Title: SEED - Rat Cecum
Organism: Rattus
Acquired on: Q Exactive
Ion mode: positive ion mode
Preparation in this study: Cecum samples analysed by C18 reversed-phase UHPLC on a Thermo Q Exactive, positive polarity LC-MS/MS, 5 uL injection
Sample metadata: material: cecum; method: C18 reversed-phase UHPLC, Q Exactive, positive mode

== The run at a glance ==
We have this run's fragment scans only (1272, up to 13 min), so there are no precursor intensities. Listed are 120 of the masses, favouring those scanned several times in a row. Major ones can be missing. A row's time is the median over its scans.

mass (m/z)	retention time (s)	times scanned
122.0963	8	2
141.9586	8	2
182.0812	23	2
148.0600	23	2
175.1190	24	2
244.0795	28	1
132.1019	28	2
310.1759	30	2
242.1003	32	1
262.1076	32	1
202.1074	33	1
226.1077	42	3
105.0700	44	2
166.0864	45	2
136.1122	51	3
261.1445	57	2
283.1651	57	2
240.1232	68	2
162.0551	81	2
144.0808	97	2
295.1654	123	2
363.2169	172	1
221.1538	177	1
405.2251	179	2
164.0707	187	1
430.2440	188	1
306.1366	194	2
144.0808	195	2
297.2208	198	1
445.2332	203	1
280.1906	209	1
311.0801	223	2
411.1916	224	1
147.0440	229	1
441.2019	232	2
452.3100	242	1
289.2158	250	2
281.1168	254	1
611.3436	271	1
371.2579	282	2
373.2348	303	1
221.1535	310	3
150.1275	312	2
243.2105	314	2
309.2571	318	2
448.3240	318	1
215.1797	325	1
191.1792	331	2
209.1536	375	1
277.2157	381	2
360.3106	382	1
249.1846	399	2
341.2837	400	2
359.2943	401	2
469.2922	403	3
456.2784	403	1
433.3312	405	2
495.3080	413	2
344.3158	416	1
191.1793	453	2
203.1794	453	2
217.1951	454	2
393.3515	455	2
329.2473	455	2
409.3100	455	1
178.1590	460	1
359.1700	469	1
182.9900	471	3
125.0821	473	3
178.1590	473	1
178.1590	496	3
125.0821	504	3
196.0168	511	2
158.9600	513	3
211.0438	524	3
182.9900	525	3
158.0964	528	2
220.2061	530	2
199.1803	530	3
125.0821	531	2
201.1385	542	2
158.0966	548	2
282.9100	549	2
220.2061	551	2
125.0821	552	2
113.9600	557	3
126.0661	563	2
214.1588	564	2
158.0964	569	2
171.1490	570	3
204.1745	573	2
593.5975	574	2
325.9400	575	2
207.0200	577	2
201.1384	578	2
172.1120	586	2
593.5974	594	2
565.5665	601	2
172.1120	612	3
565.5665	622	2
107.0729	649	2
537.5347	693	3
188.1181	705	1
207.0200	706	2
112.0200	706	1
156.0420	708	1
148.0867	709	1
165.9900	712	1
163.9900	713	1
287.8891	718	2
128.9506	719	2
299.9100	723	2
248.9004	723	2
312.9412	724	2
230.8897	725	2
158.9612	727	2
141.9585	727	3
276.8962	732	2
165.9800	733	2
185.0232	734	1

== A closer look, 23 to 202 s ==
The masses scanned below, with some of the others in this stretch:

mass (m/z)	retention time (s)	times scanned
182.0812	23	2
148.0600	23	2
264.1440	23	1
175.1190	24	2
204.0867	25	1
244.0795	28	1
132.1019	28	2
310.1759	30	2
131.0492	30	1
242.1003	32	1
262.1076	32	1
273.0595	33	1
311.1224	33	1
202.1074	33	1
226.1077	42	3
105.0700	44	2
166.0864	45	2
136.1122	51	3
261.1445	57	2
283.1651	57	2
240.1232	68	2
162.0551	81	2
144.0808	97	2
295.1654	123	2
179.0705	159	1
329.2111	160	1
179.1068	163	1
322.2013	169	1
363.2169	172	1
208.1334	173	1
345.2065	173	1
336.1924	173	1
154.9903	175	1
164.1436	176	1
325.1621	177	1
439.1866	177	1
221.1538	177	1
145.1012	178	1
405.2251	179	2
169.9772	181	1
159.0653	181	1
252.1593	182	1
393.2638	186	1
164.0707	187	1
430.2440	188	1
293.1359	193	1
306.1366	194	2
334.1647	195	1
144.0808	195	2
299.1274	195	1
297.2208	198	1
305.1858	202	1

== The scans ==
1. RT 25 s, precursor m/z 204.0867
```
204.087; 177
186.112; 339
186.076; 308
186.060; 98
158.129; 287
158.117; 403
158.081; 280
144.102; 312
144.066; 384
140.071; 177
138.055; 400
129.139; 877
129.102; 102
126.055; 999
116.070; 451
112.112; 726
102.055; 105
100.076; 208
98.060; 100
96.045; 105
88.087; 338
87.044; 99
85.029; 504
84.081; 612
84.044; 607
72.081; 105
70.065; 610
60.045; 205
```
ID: The ion is C8H14NO5+.
Peaks: m/z 204.087 C8H14NO5+ precursor | m/z 186.076 C8H12NO4+ (loss of H2O) | m/z 158.081 C7H12NO3+ (loss of CH2O2) | m/z 144.066 C6H10NO3+ (loss of C2H4O2) | m/z 140.071 C7H10NO2+ (loss of CH2O2 + H2O) | m/z 138.055 C7H8NO2+ | m/z 126.055 C6H8NO2+ (loss of C2H6O3) | m/z 116.070 C5H10NO2+ (loss of C3H4O3) | m/z 102.055 C4H8NO2+ | m/z 100.076 C5H10NO+ | m/z 98.060 C5H8NO+ | m/z 96.045 C5H6NO+ | m/z 87.044 C4H7O2+ | m/z 85.029 C4H5O2+ | m/z 84.081 C5H10N+ | m/z 84.044 C4H6NO+ | m/z 72.081 C4H10N+ | m/z 70.065 C4H8N+ | m/z 60.045 C2H6NO+

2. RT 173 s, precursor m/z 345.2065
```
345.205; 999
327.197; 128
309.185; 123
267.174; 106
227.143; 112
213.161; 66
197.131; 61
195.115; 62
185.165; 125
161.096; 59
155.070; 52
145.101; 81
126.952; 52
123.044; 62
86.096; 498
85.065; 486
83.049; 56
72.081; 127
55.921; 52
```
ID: Neutral losses: H2O to 327.197, 2 H2O to 309.185. Fragments with one fitting formula: 123.044 C7H7O2+, 86.096 C5H12N+, 85.065 C5H9O+, 83.049 C5H7O+, 72.081 C4H10N+.

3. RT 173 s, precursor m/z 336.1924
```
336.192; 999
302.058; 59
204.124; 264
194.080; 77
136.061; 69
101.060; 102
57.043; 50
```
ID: Ion formula probably C17H26N3O4+. This scan alone may not settle the call.

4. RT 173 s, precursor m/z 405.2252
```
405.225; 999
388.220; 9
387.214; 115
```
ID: C21H34NaO6+; most likely C21H34O6 as [M+Na]+. No structure assigned. This scan alone may not settle the call.
Ranked candidates for C21H34O6 [M+Na]+: Sarcostin, CC(O)C1(O)CCC2(O)C3(O)CC=C4CC(O)CCC4(C)C3CC(O)C12C: 14% | CC(O)C1(O)CCC2(O)C3CC=C4CC(O)CCC4(C)C3C(O)C2(O)C1C: 3% | something else: 83%
Peaks: m/z 405.225 C21H34NaO6+ precursor | m/z 387.214 C21H32NaO5+ (loss of H2O)

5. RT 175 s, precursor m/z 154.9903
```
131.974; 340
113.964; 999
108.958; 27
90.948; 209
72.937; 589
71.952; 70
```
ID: Likely inorganic or metal-containing ion.

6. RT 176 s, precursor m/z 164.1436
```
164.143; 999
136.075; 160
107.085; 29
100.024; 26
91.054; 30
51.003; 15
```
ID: Ion formula probably C11H18N+.

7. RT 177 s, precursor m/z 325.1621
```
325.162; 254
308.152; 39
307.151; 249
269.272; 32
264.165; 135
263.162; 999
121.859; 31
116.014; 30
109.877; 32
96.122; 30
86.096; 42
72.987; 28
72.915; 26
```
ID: The ion is C15H26NaO6+. This scan alone may not settle the call.
Peaks: m/z 325.162 C15H26NaO6+ precursor | m/z 307.151 C15H24NaO5+ (loss of H2O) | m/z 263.162 C14H24NaO3+ (loss of CH2O3)

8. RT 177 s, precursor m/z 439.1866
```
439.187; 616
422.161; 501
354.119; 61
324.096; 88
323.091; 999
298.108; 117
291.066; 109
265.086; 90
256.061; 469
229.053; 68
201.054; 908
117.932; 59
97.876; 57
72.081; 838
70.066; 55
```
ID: C24H27N2O6+; most likely C24H26N2O6 as [M+H]+. No structure assigned.
Peaks: m/z 439.187 C24H27N2O6+ precursor | m/z 422.161 C24H24NO6+ (loss of NH3) | m/z 323.091 C19H15O5+ | m/z 298.108 C17H16NO4+ | m/z 291.066 C18H11O4+ | m/z 265.086 C17H13O3+ | m/z 256.061 C14H10NO4+ | m/z 201.054 C12H9O3+ | m/z 72.081 C4H10N+ | m/z 70.066 C4H8N+

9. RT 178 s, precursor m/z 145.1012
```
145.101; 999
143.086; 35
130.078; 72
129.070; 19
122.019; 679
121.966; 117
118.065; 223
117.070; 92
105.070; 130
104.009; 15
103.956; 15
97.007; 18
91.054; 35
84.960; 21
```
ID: The ion is C11H13+. Possibly formed in the source.

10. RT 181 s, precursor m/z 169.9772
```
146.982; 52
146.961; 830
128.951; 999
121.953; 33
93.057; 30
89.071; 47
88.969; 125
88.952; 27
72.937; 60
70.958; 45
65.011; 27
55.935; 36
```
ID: Likely inorganic or metal-containing ion.

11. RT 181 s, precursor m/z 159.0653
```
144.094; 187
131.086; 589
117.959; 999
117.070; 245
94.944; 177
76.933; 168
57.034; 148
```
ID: Ion formula probably C7H11O4+. This scan alone may not settle the call.

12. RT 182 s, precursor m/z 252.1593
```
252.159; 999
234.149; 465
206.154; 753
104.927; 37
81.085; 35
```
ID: C14H22NO3+; most likely C14H21NO3 as [M+H]+. No structure assigned.
Ranked candidates for C14H21NO3 [M+H]+: CCN1C(=O)C2C3CC4C(OC1(C(C)C)C42)C3O: 11% | 3-(acetamidomethyl)adamantane-1-carboxylic acid, CC(=O)NCC12CC3CC(C1)CC(C(=O)O)(C3)C2: 5% | something else: 84%
Peaks: m/z 252.159 C14H22NO3+ precursor | m/z 234.149 C14H20NO2+ (loss of H2O) | m/z 206.154 C13H20NO+ (loss of CH2O2)

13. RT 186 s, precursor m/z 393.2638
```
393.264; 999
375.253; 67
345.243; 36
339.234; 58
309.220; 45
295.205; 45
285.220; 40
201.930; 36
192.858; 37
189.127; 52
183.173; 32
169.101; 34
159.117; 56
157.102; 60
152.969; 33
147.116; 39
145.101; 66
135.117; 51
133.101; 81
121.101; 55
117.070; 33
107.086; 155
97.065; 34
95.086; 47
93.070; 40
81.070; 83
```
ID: Ion formula probably C23H37O5+. This scan alone may not settle the call.
Peaks: m/z 393.264 C23H37O5+ precursor | m/z 375.253 C23H35O4+ (loss of H2O) | m/z 345.243 C22H33O3+ (loss of CH4O2) | m/z 309.220 C22H29O+ | m/z 295.205 C21H27O+ | m/z 189.127 C13H17O+ | m/z 183.173 C12H23O+ | m/z 169.101 C13H13+ | m/z 159.117 C12H15+ | m/z 157.102 C12H13+ | m/z 147.116 C11H15+ | m/z 145.101 C11H13+ | m/z 135.117 C10H15+ | m/z 133.101 C10H13+ | m/z 121.101 C9H13+ | m/z 117.070 C9H9+ | m/z 107.086 C8H11+ | m/z 97.065 C6H9O+ | m/z 95.086 C7H11+ | m/z 93.070 C7H9+ | m/z 81.070 C6H9+

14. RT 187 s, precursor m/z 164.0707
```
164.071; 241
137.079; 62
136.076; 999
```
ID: The ion is C9H10NO2+. This scan alone may not settle the call.
Peaks: m/z 164.071 C9H10NO2+ precursor | m/z 136.076 C8H10NO+ (loss of CO)

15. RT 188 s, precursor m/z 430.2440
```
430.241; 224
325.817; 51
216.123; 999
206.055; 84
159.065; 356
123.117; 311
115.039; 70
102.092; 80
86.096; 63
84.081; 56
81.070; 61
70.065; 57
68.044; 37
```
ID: Likely COC(=O)CCC(=O)OCCN1C(C)(C)CC(OC(=O)CCC(=O)OC)CC1(C)C (C21H35NO8, [M+H]+). Likely class: Carboxylic acids and derivatives.
Ranked candidates for C21H35NO8 [M+H]+: COC(=O)CCC(=O)OCCN1C(C)(C)CC(OC(=O)CCC(=O)OC)CC1(C)C: 76% | something else: 24%
Peaks: m/z 430.241 C21H36NO8+ precursor | m/z 216.123 C10H18NO4+ | m/z 159.065 C7H11O4+ | m/z 123.117 C9H15+ | m/z 115.039 C5H7O3+ | m/z 102.092 C5H12NO+ | m/z 86.096 C5H12N+ | m/z 84.081 C5H10N+ tetrahydropyridinium (piperidine type) | m/z 81.070 C6H9+ | m/z 70.065 C4H8N+

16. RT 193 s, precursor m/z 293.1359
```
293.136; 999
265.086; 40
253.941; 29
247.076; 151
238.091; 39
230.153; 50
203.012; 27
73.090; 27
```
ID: Ion formula probably C14H22NaO5+. This ion alone may not settle the call.

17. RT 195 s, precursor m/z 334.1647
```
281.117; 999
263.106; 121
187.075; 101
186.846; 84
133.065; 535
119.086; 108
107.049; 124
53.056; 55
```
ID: The ion is C18H24NO5+.
Peaks: m/z 281.117 C18H17O3+ (loss of 2 H2O + NH3) | m/z 263.106 C18H15O2+ | m/z 187.075 C12H11O2+ | m/z 133.065 C9H9O+ | m/z 119.086 C9H11+ | m/z 107.049 C7H7O+

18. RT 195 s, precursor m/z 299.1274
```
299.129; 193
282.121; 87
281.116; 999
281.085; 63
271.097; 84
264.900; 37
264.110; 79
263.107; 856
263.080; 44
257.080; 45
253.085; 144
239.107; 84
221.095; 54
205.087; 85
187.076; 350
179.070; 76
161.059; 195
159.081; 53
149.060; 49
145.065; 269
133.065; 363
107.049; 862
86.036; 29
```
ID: Putatively Enterolactone (C18H18O4, [M+H]+): O=C1OCC(Cc2cccc(O)c2)C1Cc1cccc(O)c1 A positional isomer or stereoisomer could give the same spectrum. (Furanoid lignans).
Peaks: m/z 299.129 C18H19O4+ precursor | m/z 281.116 C18H17O3+ (loss of H2O) | m/z 263.107 C18H15O2+ (loss of 2 H2O) | m/z 239.107 C16H15O2+ (loss of C2H4O2) | m/z 205.087 C12H13O3+ (loss of C6H6O) | m/z 187.076 C12H11O2+ | m/z 179.070 C10H11O3+ | m/z 161.059 C10H9O2+ | m/z 159.081 C11H11O+ | m/z 149.060 C9H9O2+ | m/z 145.065 C10H9O+ | m/z 133.065 C9H9O+ | m/z 107.049 C7H7O+

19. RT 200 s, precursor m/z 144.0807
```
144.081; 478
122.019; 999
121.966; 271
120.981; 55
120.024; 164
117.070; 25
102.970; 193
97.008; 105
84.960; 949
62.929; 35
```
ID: The ion is C10H10N+. Possibly formed in the source. Much of the strong signal is not assigned to this ion.

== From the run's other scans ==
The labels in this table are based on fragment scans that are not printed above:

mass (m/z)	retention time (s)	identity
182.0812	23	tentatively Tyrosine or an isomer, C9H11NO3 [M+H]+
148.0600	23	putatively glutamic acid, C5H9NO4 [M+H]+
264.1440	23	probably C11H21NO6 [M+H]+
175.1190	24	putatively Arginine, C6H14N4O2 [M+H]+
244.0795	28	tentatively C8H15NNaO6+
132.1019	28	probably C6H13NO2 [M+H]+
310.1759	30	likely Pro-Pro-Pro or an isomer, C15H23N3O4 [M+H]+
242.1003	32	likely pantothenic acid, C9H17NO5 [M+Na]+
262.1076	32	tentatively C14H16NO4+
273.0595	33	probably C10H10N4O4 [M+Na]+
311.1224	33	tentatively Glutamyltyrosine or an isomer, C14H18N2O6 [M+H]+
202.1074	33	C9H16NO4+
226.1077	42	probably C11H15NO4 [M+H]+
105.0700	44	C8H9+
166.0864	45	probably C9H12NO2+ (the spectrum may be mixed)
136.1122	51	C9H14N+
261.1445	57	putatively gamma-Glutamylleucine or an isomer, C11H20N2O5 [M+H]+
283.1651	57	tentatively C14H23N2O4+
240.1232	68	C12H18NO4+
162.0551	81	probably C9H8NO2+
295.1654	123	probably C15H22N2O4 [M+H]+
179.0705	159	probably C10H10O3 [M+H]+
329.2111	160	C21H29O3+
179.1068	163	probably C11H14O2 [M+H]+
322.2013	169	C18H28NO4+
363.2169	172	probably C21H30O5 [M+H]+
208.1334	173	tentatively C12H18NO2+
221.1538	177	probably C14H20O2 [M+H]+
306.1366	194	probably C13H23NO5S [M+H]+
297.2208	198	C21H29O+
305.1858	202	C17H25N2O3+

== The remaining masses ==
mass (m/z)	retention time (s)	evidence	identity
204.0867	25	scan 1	C8H14NO5+
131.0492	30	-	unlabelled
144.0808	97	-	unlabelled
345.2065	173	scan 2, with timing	probably [M+H-H2O]+ of the molecule that gives 363.2169 (C21H30O5)
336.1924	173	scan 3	tentatively C17H26N3O4+
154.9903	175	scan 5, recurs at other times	probably an inorganic or metal-containing ion (perhaps background, or a peak's tail)
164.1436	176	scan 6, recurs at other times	tentatively C11H18N+ (perhaps background, or a peak's tail)
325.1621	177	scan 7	probably C15H26NaO6+
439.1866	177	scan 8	probably C24H26N2O6 [M+H]+
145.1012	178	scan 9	probably C11H13+
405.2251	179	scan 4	probably C21H34O6 [M+Na]+
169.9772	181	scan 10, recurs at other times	probably an inorganic or metal-containing ion (perhaps background, or a peak's tail)
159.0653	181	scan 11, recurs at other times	tentatively C7H11O4+ (perhaps background, or a peak's tail)
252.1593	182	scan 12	probably C14H21NO3 [M+H]+
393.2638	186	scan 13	tentatively C23H37O5+
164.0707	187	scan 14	probably C9H10NO2+
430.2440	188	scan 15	likely COC(=O)CCC(=O)OCCN1C(C)(C)CC(OC(=O)CCC(=O)OC)CC1(C)C, C21H35NO8 [M+H]+, usually a lab contaminant
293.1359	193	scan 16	tentatively C14H22NaO5+
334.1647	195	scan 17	C18H24NO5+
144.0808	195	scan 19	probably C10H10N+ (the spectrum may be mixed)
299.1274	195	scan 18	putatively Enterolactone, C18H18O4 [M+H]+

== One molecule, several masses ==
- At 172 s, 2 masses probably come from one molecule, C21H30O5: 363.2169 [M+H]+ and 345.2065 [M+H-H2O]+.